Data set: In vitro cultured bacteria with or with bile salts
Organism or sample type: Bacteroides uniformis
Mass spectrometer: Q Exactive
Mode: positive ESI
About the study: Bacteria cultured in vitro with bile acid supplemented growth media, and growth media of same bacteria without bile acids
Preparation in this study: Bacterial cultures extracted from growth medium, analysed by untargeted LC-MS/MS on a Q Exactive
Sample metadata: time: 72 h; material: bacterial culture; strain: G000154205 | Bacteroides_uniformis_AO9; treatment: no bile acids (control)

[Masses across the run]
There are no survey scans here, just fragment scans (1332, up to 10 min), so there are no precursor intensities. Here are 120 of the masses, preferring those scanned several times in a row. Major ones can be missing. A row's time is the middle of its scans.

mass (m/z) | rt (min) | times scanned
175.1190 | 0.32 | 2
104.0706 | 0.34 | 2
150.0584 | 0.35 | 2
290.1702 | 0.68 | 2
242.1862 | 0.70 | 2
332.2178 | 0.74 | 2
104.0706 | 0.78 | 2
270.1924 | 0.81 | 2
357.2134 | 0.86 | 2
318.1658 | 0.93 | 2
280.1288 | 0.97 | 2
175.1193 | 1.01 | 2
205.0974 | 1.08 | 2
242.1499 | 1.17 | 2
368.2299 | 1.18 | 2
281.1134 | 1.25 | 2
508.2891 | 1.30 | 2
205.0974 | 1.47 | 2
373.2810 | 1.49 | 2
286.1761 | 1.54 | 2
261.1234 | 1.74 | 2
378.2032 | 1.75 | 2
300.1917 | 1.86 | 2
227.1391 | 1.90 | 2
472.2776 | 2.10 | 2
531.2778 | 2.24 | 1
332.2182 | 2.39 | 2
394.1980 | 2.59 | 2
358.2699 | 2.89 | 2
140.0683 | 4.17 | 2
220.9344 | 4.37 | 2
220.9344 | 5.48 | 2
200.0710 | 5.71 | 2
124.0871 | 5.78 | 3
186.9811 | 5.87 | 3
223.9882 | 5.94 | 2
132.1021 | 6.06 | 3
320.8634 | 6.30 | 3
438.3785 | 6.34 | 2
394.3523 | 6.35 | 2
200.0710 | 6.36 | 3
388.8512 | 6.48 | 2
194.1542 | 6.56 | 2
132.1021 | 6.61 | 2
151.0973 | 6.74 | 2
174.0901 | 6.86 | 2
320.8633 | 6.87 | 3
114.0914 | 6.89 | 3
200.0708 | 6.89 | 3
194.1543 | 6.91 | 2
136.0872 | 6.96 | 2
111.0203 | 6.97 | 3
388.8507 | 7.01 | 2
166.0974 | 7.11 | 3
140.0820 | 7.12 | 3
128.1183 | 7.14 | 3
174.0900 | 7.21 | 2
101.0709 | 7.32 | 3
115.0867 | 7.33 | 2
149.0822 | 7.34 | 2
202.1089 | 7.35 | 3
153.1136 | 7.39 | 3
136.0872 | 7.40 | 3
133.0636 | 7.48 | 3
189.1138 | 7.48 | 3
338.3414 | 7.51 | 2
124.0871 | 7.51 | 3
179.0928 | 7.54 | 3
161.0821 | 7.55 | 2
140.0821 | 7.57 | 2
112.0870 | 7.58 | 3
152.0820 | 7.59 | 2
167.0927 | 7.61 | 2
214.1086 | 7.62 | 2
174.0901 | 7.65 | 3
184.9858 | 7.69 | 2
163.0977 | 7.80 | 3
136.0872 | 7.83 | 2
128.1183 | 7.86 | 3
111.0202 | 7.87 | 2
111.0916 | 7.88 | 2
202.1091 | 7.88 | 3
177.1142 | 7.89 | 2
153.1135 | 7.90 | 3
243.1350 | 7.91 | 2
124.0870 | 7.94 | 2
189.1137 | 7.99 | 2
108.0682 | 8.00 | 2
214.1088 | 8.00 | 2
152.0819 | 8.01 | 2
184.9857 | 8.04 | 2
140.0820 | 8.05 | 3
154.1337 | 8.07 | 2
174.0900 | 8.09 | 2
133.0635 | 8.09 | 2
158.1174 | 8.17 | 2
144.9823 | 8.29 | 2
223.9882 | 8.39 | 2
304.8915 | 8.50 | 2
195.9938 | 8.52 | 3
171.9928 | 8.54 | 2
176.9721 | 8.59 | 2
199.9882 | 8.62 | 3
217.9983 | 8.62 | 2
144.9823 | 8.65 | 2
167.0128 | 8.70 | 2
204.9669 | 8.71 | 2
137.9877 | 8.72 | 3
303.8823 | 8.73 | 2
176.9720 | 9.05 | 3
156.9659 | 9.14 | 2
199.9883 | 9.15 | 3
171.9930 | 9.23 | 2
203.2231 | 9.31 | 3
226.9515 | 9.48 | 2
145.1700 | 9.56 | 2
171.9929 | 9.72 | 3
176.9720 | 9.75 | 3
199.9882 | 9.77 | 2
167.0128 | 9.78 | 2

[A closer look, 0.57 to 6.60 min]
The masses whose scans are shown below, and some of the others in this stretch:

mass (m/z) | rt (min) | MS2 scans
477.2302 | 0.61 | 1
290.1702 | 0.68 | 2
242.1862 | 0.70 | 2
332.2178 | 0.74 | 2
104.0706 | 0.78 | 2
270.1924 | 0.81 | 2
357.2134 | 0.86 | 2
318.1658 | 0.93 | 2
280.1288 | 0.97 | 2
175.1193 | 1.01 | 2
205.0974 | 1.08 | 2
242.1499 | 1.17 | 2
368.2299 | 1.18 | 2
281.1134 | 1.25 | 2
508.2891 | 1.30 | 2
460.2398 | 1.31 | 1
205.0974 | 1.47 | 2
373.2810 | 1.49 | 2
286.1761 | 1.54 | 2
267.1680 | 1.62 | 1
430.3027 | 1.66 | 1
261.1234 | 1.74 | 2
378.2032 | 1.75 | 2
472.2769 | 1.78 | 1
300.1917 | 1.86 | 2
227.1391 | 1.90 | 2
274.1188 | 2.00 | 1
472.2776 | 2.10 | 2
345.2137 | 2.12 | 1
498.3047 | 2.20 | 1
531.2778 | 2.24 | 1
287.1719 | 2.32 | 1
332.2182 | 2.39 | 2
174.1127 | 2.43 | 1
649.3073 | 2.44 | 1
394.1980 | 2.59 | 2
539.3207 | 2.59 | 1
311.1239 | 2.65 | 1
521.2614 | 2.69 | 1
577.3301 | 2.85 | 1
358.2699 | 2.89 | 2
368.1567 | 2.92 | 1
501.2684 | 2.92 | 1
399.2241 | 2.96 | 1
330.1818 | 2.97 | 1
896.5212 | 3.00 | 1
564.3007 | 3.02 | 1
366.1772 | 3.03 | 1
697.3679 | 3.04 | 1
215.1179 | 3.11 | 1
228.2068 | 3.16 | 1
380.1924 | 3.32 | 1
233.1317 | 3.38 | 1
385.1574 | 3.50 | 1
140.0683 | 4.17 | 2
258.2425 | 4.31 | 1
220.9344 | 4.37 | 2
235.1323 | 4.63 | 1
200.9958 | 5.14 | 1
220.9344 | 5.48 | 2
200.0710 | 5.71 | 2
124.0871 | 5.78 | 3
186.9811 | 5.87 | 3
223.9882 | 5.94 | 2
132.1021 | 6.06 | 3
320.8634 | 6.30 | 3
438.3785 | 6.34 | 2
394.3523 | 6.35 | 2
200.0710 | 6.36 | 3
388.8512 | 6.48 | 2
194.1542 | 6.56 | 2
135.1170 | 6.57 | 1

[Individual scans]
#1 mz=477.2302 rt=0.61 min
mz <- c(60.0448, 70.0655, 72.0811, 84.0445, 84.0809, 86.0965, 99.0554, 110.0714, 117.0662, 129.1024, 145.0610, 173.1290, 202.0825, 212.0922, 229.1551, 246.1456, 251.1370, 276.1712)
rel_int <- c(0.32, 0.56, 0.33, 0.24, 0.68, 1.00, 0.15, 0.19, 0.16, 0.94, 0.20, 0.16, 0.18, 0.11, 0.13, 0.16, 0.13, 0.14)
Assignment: By mass alone: 145.0610 C5H9N2O3+, 129.1024 C6H13N2O+, 117.0662 C4H9N2O2+, 110.0714 C5H8N3+, 99.0554 C4H7N2O+, 86.0965 C5H12N+, 84.0809 C5H10N+, 84.0445 C4H6NO+, 72.0811 C4H10N+, 70.0655 C4H8N+, 60.0448 C2H6NO+. Commonly read as 110.0714 (histidine immonium), 86.0965 (leucine or isoleucine immonium), 84.0809 (lysine or pipecolate immonium), though other structures fit.

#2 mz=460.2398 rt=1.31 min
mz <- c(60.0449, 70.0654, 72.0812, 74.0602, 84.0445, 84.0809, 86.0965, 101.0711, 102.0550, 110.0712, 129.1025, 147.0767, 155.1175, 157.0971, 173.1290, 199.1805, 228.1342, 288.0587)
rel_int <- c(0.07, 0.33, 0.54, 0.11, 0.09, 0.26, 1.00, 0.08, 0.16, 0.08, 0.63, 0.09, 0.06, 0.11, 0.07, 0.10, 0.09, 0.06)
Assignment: Ion C19H34N5O8+, likely [M+H]+ of C19H33N5O8; structure open. (p = 0.83).
Peak formulas, by exact mass: 60.0449: C2H6NO+; 70.0654: C4H8N+; 72.0812: C4H10N+; 74.0602: C3H8NO+; 84.0445: C4H6NO+; 84.0809: C5H10N+; 86.0965: C5H12N+; 101.0711: C4H9N2O+; 102.0550: C4H8NO2+; 110.0712: C5H8N3+; 129.1025: C6H13N2O+; 147.0767: C5H11N2O3+; 155.1175: C8H15N2O+; 157.0971: C7H13N2O2+; 173.1290: C8H17N2O2+; 199.1805: C11H23N2O+; 228.1342: C10H18N3O3+; 288.0587: C8H10N5O7+

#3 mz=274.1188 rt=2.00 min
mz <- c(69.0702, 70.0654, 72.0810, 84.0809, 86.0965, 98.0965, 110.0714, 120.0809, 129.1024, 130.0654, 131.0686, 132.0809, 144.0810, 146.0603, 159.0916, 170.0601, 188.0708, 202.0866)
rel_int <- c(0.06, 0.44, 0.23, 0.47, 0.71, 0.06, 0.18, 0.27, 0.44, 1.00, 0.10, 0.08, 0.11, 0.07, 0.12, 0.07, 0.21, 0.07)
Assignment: Ion formula probably C14H16N3O3+. (p = 0.85).
Peak formulas, by exact mass: 69.0702: C5H9+; 70.0654: C4H8N+; 72.0810: C4H10N+; 84.0809: C5H10N+; 98.0965: C6H12N+; 110.0714: C5H8N3+; 120.0809: C8H10N+; 130.0654: C9H8N+; 132.0809: C9H10N+; 144.0810: C10H10N+; 146.0603: C9H8NO+; 159.0916: C10H11N2+; 170.0601: C11H8NO+; 188.0708: C11H10NO2+; 202.0866: C12H12NO2+

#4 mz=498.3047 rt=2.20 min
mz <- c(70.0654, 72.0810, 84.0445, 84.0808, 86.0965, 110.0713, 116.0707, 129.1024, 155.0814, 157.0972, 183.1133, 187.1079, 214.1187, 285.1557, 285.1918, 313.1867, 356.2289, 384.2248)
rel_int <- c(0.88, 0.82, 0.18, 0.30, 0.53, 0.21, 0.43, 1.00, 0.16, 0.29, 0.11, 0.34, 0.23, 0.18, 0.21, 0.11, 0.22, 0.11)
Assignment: Ion C22H40N7O6+, likely [M+H]+ of C22H39N7O6; structure open. This scan alone may not settle the call. (p = 0.84).
Peak formulas, by exact mass: 70.0654: C4H8N+; 72.0810: C4H10N+; 84.0445: C4H6NO+; 84.0808: C5H10N+; 86.0965: C5H12N+; 110.0713: C5H8N3+; 116.0707: C5H10NO2+; 129.1024: C6H13N2O+; 155.0814: C7H11N2O2+; 157.0972: C7H13N2O2+; 183.1133: C9H15N2O2+; 187.1079: C8H15N2O3+; 214.1187: C9H16N3O3+; 285.1557: C12H21N4O4+; 285.1918: C13H25N4O3+; 313.1867: C14H25N4O4+; 356.2289: C16H30N5O4+; 384.2248: C17H30N5O5+

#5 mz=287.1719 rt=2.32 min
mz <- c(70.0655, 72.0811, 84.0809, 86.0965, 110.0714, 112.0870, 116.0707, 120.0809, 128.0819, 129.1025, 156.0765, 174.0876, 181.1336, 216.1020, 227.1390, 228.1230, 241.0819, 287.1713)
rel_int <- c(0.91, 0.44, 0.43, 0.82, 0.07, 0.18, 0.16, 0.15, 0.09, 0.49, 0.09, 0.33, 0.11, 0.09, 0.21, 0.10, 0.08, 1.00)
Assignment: Ion C12H23N4O4+, likely [M+H]+ of C12H22N4O4; structure open. (p = 0.93). Class: Carboxylic acids and derivatives.
Peak formulas, by exact mass: 70.0655: C4H8N+; 72.0811: C4H10N+; 84.0809: C5H10N+; 86.0965: C5H12N+; 110.0714: C5H8N3+; 112.0870: C5H10N3+; 116.0707: C5H10NO2+; 120.0809: C8H10N+; 128.0819: C5H10N3O+; 129.1025: C6H13N2O+; 156.0765: C6H10N3O2+; 174.0876: C6H12N3O3+; 181.1336: C10H17N2O+; 227.1390: C11H19N2O3+; 228.1230: C11H18NO4+; 287.1713: C12H23N4O4+ (precursor)

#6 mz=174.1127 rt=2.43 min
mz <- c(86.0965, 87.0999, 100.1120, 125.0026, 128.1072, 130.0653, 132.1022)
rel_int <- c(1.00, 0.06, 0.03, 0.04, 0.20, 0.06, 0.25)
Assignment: Ion C8H16NO3+, likely [M+H]+ of C8H15NO3; structure open. (p = 1.00). Class: Carboxylic acids and derivatives.
Peak formulas, by exact mass: 86.0965: C5H12N+; 128.1072: C7H14NO+; 132.1022: C6H14NO2+
Chance of each structure for C8H15NO3 [M+H]+: 45% N-acetyl-l-leucine, CC(=O)NC(CC(C)C)C(=O)O; 7% N-Acetyl-allo-isoleucine, CCC(C)C(NC(C)=O)C(=O)O; 6% N-acetyl-d-norleucine, CCCCC(NC(C)=O)C(=O)O; 42% none of these

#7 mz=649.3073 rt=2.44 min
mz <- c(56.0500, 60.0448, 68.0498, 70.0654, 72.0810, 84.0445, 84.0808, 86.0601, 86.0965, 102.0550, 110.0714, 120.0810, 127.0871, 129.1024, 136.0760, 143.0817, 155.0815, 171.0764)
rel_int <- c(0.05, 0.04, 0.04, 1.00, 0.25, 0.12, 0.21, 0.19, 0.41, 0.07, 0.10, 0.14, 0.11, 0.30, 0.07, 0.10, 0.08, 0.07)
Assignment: By mass alone: 171.0764 C7H11N2O3+, 143.0817 C6H11N2O2+, 136.0760 C8H10NO+, 129.1024 C6H13N2O+, 127.0871 C6H11N2O+, 120.0810 C8H10N+, 110.0714 C5H8N3+, 102.0550 C4H8NO2+, 86.0965 C5H12N+, 86.0601 C4H8NO+, 84.0808 C5H10N+, 84.0445 C4H6NO+, 72.0810 C4H10N+, 70.0654 C4H8N+. Commonly read as 86.0965 (leucine or isoleucine immonium), 84.0808 (lysine or pipecolate immonium), 70.0654 (proline immonium), though other structures fit.

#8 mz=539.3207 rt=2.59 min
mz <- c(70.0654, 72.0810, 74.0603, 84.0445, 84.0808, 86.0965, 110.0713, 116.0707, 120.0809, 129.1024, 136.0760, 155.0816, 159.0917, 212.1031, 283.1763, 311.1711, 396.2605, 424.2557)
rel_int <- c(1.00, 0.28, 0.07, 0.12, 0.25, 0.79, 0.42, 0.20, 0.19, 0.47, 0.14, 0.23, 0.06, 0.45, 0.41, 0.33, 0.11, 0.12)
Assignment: By mass alone: 159.0917 C10H11N2+, 155.0816 C7H11N2O2+, 136.0760 C8H10NO+, 129.1024 C6H13N2O+, 120.0809 C8H10N+, 116.0707 C5H10NO2+, 110.0713 C5H8N3+, 86.0965 C5H12N+, 84.0808 C5H10N+, 84.0445 C4H6NO+, 74.0603 C3H8NO+, 72.0810 C4H10N+, 70.0654 C4H8N+. Commonly read as 120.0809 (phenylalanine immonium), 110.0713 (histidine immonium), 86.0965 (leucine or isoleucine immonium), though other structures fit.

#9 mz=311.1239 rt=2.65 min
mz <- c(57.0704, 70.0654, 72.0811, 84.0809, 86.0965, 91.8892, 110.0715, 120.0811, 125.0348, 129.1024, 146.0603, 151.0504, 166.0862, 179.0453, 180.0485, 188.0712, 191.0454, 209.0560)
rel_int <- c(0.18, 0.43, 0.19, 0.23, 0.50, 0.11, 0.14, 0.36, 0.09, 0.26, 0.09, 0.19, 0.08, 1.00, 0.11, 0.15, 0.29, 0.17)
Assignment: Ion formula probably C14H19N2O6+. (p = 0.70).
Peak formulas, by exact mass: 57.0704: C4H9+; 70.0654: C4H8N+; 72.0811: C4H10N+; 84.0809: C5H10N+; 86.0965: C5H12N+; 120.0811: C8H10N+; 125.0348: C5H5N2O2+; 129.1024: C6H13N2O+; 146.0603: C9H8NO+; 151.0504: C7H7N2O2+; 166.0862: C9H12NO2+; 179.0453: C8H7N2O3+; 188.0712: C11H10NO2+; 191.0454: C9H7N2O3+; 209.0560: C9H9N2O4+

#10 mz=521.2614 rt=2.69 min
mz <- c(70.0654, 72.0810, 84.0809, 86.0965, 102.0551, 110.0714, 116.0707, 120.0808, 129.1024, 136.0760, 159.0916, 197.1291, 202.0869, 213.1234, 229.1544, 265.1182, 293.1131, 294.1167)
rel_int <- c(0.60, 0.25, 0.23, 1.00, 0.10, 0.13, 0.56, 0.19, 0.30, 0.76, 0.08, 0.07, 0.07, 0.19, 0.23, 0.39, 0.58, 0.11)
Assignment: Ion C25H37N4O8+, likely [M+H]+ of C25H36N4O8; structure open. (p = 0.96). Class: Carboxylic acids and derivatives.
Peak formulas, by exact mass: 70.0654: C4H8N+; 72.0810: C4H10N+; 84.0809: C5H10N+; 86.0965: C5H12N+; 102.0551: C4H8NO2+; 110.0714: C5H8N3+; 116.0707: C5H10NO2+; 120.0808: C8H10N+; 129.1024: C6H13N2O+; 136.0760: C8H10NO+; 159.0916: C10H11N2+; 197.1291: C10H17N2O2+; 202.0869: C12H12NO2+; 213.1234: C10H17N2O3+; 229.1544: C11H21N2O3+; 265.1182: C13H17N2O4+; 293.1131: C14H17N2O5+
Chance of each structure for C25H36N4O8 [M+H]+: 8% CCC(C)C(NC(=O)C(CCC(=O)O)NC(=O)C(N)Cc1ccc(O)cc1)C(=O)N1CCCC1C(=O)O (in silico); 7% CC(C)CC(NC(=O)C(CCC(=O)O)NC(=O)C(N)Cc1ccc(O)cc1)C(=O)N1CCCC1C(=O)O (in silico); 85% none of these

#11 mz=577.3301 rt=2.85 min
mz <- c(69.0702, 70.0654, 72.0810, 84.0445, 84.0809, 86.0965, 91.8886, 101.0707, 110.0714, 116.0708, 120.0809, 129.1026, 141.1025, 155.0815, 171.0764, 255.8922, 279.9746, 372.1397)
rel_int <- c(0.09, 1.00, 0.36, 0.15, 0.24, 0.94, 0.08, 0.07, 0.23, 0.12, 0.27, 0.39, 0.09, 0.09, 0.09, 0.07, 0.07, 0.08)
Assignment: Ion C26H46N6NaO7+, likely [M+Na]+ of C26H46N6O7; structure open. This ion alone may not settle the call. (p = 0.70).
Peak formulas, by exact mass: 69.0702: C5H9+; 70.0654: C4H8N+; 72.0810: C4H10N+; 84.0445: C4H6NO+; 84.0809: C5H10N+; 86.0965: C5H12N+; 101.0707: C4H9N2O+; 110.0714: C5H8N3+; 116.0708: C5H10NO2+; 120.0809: C8H10N+; 129.1026: C6H13N2O+; 141.1025: C7H13N2O+; 155.0815: C7H11N2O2+; 171.0764: C7H11N2O3+

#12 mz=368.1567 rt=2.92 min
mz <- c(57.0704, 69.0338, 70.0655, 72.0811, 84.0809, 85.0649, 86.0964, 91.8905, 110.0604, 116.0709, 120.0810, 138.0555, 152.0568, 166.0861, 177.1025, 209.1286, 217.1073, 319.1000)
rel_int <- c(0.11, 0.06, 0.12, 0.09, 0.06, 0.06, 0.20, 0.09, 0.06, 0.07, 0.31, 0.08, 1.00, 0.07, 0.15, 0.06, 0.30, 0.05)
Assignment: Ion C15H22N5O6+, likely [M+H]+ of C15H21N5O6; structure open. (p = 0.96). Class: Purine nucleosides.
Peak formulas, by exact mass: 57.0704: C4H9+; 69.0338: C4H5O+; 70.0655: C4H8N+; 72.0811: C4H10N+; 84.0809: C5H10N+; 85.0649: C5H9O+; 86.0964: C5H12N+; 110.0604: C6H8NO+; 116.0709: C5H10NO2+; 120.0810: C8H10N+; 138.0555: C7H8NO2+; 152.0568: C5H6N5O+; 166.0861: C9H12NO2+; 177.1025: C10H13N2O+; 209.1286: C11H17N2O2+; 217.1073: C10H17O5+
Chance of each structure for C15H21N5O6 [M+H]+: 16% CC(C)CC(=O)Nc1nc2c(ncn2C2OC(CO)C(O)C2O)c(=O)[nH]1 (in silico); 84% none of these

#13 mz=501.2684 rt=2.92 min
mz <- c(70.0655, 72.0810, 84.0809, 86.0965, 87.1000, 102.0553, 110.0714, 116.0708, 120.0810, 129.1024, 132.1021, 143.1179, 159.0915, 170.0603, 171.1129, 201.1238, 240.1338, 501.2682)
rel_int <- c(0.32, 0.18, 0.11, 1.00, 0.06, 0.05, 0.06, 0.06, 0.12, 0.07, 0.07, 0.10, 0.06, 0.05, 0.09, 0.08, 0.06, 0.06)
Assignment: Ion C24H38N4NaO6+, likely [M+Na]+ of C24H38N4O6; structure open. (p = 0.90). Class: Polypeptides. This ion alone may not settle the call.
Peak formulas, by exact mass: 70.0655: C4H8N+; 72.0810: C4H10N+; 84.0809: C5H10N+; 86.0965: C5H12N+; 102.0553: C4H8NO2+; 110.0714: C5H8N3+; 116.0708: C5H10NO2+; 120.0810: C8H10N+; 129.1024: C6H13N2O+; 132.1021: C6H14NO2+; 143.1179: C7H15N2O+; 159.0915: C10H11N2+; 170.0603: C11H8NO+; 171.1129: C8H15N2O2+; 201.1238: C9H17N2O3+; 240.1338: C11H18N3O3+; 501.2682: C24H38N4NaO6+ (precursor)

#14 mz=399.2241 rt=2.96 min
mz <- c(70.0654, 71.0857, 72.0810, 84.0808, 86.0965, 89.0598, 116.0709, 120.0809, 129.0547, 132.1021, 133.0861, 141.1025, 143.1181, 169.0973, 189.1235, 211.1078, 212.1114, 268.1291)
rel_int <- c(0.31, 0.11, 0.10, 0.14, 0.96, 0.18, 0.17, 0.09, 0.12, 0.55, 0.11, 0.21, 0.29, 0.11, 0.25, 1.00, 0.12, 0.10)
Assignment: The ion is C18H31N4O6+. (p = 0.97).
Peak formulas, by exact mass: 70.0654: C4H8N+; 71.0857: C5H11+; 72.0810: C4H10N+; 84.0808: C5H10N+; 86.0965: C5H12N+; 89.0598: C4H9O2+; 116.0709: C5H10NO2+; 120.0809: C8H10N+; 129.0547: C6H9O3+; 132.1021: C6H14NO2+; 133.0861: C6H13O3+; 141.1025: C7H13N2O+; 143.1181: C7H15N2O+; 169.0973: C8H13N2O2+; 189.1235: C8H17N2O3+; 211.1078: C10H15N2O3+; 268.1291: C12H18N3O4+

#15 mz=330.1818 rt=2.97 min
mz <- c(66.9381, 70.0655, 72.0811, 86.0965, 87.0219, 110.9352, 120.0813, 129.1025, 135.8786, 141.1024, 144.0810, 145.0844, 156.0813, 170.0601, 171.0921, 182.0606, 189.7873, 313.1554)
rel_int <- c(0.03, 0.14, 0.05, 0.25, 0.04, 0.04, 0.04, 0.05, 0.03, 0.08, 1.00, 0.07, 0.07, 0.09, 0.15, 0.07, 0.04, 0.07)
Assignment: Ion C18H24N3O3+, likely [M+H]+ of C18H23N3O3; structure open. (p = 0.96). Class: Carboxylic acids and derivatives.
Peak formulas, by exact mass: 70.0655: C4H8N+; 72.0811: C4H10N+; 86.0965: C5H12N+; 120.0813: C8H10N+; 129.1025: C6H13N2O+; 141.1024: C7H13N2O+; 144.0810: C10H10N+; 156.0813: C11H10N+; 170.0601: C11H8NO+; 171.0921: C11H11N2+; 182.0606: C12H8NO+; 313.1554: C18H21N2O3+
Chance of each structure for C18H23N3O3 [M+H]+: 10% CC(C)CC(NC(=O)C1Cc2c([nH]c3ccccc23)CN1)C(=O)O (in silico); 3% CCC(C)C(NC(=O)C1Cc2c([nH]c3ccccc23)CN1)C(=O)O (in silico); 87% none of these

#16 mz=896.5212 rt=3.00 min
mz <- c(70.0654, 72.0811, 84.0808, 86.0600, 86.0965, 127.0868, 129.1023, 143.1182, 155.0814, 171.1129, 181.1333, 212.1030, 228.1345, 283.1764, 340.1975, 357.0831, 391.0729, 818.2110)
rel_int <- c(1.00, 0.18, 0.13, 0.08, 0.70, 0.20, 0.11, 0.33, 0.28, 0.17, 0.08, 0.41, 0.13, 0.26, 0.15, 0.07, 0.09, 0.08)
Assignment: By mass alone: 143.1182 C7H15N2O+, 129.1023 C6H13N2O+, 127.0868 C6H11N2O+, 86.0965 C5H12N+, 86.0600 C4H8NO+, 84.0808 C5H10N+, 72.0811 C4H10N+, 70.0654 C4H8N+. Commonly read as 86.0965 (leucine or isoleucine immonium), 70.0654 (proline immonium), though other structures fit.

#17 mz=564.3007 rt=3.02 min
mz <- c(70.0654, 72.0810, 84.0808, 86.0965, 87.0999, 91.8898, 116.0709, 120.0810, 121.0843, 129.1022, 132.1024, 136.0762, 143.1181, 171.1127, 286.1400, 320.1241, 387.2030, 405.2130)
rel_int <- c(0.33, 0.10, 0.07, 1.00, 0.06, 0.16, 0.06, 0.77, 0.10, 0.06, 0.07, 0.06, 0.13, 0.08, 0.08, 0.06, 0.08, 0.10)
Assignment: Ion C27H42N5O8+, likely [M+H]+ of C27H41N5O8; structure open. (p = 0.92). Class: Polypeptides.
Peak formulas, by exact mass: 70.0654: C4H8N+; 72.0810: C4H10N+; 84.0808: C5H10N+; 86.0965: C5H12N+; 116.0709: C5H10NO2+; 120.0810: C8H10N+; 129.1022: C6H13N2O+; 132.1024: C6H14NO2+; 136.0762: C8H10NO+; 143.1181: C7H15N2O+; 171.1127: C8H15N2O2+; 286.1400: C12H20N3O5+; 320.1241: C15H18N3O5+; 405.2130: C20H29N4O5+

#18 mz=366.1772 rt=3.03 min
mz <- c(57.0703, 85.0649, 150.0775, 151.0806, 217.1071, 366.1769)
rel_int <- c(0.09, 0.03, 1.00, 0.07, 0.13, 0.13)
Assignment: Ion formula probably C16H24N5O5+. (p = 0.66). Class: Purine nucleosides.
Peak formulas, by exact mass: 57.0703: C4H9+; 150.0775: C6H8N5+; 217.1071: C10H17O5+; 366.1769: C16H24N5O5+ (precursor)

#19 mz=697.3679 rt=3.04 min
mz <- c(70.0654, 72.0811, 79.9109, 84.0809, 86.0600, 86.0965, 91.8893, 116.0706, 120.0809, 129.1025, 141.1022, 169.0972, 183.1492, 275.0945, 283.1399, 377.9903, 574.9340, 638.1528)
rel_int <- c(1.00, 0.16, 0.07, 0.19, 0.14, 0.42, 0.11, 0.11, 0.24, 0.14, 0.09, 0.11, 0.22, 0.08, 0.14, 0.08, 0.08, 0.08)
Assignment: By mass alone: 129.1025 C6H13N2O+, 120.0809 C8H10N+, 116.0706 C5H10NO2+, 86.0965 C5H12N+, 86.0600 C4H8NO+, 84.0809 C5H10N+, 72.0811 C4H10N+, 70.0654 C4H8N+. Commonly read as 120.0809 (phenylalanine immonium), 86.0965 (leucine or isoleucine immonium), 84.0809 (lysine or pipecolate immonium), though other structures fit.

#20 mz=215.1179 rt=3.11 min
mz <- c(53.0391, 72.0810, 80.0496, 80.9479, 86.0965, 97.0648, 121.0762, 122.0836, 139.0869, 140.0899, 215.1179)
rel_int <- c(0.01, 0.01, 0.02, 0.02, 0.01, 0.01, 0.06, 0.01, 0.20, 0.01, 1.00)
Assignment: Ion C13H15N2O+, likely [M+H]+ of C13H14N2O; structure open. (p = 0.95).
Peak formulas, by exact mass: 72.0810: C4H10N+; 80.0496: C5H6N+; 97.0648: C6H9O+; 121.0762: C7H9N2+; 139.0869: C7H11N2O+; 215.1179: C13H15N2O+ (precursor)
Chance of each structure for C13H14N2O [M+H]+: 16% 4-[(5,6-dimethylpyrazin-2-yl)methyl]phenol, Cc1ncc(Cc2ccc(O)cc2)nc1C; 4% Cc1cnc(C)c(Cc2ccc(O)cc2)n1 (in silico); 80% none of these

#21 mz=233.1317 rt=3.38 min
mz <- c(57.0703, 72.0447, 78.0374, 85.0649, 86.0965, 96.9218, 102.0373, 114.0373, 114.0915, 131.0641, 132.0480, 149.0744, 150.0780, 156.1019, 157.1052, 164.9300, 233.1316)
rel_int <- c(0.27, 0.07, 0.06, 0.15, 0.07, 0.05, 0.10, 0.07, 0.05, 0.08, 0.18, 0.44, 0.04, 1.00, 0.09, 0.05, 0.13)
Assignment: Ion C10H21N2O2S+, likely [M+H]+ of C10H20N2O2S; structure open. (p = 0.98). Class: Carboxylic acids and derivatives.
Peak formulas, by exact mass: 57.0703: C4H9+; 72.0447: C3H6NO+; 78.0374: C2H8NS+; 85.0649: C5H9O+; 86.0965: C5H12N+; 102.0373: C4H8NS+; 114.0373: C5H8NS+; 114.0915: C6H12NO+; 131.0641: C5H11N2S+; 132.0480: C5H10NOS+; 149.0744: C5H13N2OS+; 156.1019: C8H14NO2+; 233.1316: C10H21N2O2S+ (precursor)
Chance of each structure for C10H20N2O2S [M+H]+: 15% CCC(C)C(=O)NCCC(=O)NCCS (in silico); 85% none of these

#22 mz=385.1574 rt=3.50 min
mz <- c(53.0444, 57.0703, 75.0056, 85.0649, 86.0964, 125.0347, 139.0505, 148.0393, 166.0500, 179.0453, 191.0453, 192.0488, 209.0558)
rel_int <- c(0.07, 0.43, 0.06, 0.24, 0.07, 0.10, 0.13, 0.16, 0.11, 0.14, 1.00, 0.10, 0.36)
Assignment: By mass alone: 139.0505 C6H7N2O2+, 125.0347 C5H5N2O2+, 86.0964 C5H12N+, 85.0649 C5H9O+, 57.0703 C4H9+.

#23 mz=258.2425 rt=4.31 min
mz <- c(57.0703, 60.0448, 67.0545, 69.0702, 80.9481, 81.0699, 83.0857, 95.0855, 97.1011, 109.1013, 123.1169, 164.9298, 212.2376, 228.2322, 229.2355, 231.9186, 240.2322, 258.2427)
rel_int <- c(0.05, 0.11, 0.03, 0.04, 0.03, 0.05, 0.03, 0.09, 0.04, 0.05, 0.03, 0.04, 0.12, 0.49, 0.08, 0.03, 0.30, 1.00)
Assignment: The ion is C15H32NO2+. (p = 1.00).
Peak formulas, by exact mass: 57.0703: C4H9+; 60.0448: C2H6NO+; 67.0545: C5H7+; 69.0702: C5H9+; 81.0699: C6H9+; 83.0857: C6H11+; 95.0855: C7H11+; 97.1011: C7H13+; 109.1013: C8H13+; 123.1169: C9H15+; 212.2376: C14H30N+; 228.2322: C14H30NO+; 240.2322: C15H30NO+; 258.2427: C15H32NO2+ (precursor)

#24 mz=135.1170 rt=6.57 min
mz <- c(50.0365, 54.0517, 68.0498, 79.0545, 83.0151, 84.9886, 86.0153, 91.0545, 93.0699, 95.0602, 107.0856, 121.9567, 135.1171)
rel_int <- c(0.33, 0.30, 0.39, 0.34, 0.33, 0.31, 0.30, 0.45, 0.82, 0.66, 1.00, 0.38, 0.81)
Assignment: The ion is C10H15+. May be an in-source fragment.

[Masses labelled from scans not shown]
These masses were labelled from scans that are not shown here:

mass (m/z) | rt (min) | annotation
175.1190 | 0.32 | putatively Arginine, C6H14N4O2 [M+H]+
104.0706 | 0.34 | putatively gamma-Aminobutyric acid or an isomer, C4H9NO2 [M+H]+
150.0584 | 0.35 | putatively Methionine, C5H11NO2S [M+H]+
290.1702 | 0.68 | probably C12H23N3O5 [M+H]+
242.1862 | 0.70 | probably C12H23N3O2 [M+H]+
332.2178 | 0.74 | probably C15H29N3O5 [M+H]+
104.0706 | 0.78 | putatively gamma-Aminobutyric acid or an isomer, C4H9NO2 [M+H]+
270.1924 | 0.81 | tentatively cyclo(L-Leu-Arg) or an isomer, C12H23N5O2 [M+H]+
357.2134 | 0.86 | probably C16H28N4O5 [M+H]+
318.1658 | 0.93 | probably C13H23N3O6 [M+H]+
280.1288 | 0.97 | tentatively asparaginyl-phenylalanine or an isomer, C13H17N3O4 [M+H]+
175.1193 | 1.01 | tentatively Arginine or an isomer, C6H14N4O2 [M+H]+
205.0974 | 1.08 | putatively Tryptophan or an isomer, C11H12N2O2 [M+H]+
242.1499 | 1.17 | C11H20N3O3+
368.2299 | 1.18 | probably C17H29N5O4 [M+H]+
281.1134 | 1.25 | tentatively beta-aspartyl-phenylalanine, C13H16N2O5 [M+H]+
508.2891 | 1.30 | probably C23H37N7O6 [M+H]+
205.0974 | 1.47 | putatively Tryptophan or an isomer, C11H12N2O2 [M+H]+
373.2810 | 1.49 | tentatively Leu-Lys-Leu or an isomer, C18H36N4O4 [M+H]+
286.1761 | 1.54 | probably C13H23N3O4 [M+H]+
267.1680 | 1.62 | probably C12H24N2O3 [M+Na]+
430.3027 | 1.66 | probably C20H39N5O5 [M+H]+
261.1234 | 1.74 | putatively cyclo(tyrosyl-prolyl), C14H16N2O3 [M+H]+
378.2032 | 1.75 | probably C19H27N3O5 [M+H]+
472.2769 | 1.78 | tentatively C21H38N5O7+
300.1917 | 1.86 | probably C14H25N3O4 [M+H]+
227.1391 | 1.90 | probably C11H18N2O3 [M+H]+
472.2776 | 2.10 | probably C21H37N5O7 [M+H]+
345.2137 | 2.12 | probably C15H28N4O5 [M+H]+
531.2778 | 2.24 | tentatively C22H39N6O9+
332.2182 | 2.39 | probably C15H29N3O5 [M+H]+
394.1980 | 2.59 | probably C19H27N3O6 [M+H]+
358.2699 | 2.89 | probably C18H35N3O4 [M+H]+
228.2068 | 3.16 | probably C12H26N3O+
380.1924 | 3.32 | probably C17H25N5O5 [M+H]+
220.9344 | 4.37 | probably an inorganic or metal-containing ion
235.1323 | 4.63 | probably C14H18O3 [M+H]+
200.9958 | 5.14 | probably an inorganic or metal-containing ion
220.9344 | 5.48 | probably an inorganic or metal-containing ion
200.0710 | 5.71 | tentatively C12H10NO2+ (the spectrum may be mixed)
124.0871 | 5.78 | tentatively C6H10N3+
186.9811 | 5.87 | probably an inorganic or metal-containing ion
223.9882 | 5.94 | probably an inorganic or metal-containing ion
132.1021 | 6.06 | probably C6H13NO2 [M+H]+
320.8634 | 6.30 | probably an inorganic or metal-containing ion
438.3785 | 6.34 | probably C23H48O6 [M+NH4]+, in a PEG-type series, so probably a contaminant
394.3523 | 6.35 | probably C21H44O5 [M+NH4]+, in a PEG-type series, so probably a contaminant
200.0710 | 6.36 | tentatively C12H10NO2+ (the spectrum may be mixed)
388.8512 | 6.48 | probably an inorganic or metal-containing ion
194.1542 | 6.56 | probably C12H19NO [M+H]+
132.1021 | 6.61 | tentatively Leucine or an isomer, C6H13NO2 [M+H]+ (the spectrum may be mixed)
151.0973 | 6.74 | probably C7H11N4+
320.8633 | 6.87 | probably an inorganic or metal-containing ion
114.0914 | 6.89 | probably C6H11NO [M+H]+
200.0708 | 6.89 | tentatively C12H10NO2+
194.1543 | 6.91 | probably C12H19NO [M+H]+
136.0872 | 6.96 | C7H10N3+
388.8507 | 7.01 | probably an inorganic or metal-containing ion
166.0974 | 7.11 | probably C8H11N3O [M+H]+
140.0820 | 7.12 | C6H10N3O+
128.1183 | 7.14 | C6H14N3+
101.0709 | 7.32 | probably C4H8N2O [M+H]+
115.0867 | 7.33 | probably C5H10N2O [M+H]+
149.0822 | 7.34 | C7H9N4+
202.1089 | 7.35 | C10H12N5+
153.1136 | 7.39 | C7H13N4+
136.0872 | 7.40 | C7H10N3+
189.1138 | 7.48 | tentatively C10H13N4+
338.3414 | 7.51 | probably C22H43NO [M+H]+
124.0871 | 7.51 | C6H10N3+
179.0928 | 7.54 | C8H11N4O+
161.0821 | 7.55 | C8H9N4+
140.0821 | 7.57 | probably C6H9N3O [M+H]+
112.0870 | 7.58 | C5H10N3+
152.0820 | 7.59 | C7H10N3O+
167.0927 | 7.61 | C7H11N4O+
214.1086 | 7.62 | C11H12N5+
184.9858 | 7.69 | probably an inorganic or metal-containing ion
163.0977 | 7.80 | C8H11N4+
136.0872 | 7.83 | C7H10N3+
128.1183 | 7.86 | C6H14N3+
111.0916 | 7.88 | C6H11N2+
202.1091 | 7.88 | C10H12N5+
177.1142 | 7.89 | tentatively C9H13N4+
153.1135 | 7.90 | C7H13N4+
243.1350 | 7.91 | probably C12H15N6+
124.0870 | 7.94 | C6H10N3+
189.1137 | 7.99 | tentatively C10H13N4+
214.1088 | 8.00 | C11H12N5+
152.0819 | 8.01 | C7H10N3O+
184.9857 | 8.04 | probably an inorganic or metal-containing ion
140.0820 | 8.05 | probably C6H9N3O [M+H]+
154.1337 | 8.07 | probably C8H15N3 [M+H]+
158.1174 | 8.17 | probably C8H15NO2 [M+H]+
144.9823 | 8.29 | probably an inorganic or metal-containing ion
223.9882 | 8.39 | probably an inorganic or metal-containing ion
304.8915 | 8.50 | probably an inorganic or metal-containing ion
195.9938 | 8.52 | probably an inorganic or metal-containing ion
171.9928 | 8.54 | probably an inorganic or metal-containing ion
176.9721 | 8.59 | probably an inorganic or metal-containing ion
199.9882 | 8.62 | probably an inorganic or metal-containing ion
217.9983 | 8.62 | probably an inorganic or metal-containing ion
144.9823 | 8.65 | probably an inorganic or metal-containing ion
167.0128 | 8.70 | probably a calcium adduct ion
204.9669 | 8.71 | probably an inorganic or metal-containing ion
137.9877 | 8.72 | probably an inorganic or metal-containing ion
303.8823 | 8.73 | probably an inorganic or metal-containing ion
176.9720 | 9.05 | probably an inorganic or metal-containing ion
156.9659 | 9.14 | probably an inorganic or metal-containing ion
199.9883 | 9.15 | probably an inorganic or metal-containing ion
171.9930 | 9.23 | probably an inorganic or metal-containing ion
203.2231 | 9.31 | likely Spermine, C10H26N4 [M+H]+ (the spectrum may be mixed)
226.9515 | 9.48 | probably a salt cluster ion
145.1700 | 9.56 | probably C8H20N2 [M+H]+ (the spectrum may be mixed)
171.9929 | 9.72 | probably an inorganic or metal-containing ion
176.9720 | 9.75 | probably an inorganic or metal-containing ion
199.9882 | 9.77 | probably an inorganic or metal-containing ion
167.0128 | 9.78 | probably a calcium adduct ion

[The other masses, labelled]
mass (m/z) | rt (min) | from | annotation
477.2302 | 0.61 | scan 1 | unassigned
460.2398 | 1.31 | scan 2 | probably C19H33N5O8 [M+H]+
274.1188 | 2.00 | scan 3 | tentatively C14H16N3O3+
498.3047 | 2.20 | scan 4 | probably C22H39N7O6 [M+H]+
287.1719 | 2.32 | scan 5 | probably C12H22N4O4 [M+H]+
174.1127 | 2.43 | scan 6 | probably C8H15NO3 [M+H]+
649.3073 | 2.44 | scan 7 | unassigned
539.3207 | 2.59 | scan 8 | unassigned
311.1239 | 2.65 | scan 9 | tentatively C14H19N2O6+
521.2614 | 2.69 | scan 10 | probably C25H36N4O8 [M+H]+
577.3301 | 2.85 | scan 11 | probably C26H46N6O7 [M+Na]+
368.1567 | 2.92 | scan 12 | probably C15H21N5O6 [M+H]+
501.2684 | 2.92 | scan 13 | probably C24H38N4O6 [M+Na]+
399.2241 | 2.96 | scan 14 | C18H31N4O6+
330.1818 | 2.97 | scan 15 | probably C18H23N3O3 [M+H]+
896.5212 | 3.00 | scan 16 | unassigned
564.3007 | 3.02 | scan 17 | probably C27H41N5O8 [M+H]+
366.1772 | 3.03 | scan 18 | tentatively C16H24N5O5+
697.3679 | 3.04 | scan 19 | unassigned
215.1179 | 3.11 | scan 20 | probably C13H14N2O [M+H]+
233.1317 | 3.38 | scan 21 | probably C10H20N2O2S [M+H]+
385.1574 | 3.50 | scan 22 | unassigned
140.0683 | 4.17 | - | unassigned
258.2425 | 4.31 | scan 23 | C15H32NO2+
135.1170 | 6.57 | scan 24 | probably C10H15+
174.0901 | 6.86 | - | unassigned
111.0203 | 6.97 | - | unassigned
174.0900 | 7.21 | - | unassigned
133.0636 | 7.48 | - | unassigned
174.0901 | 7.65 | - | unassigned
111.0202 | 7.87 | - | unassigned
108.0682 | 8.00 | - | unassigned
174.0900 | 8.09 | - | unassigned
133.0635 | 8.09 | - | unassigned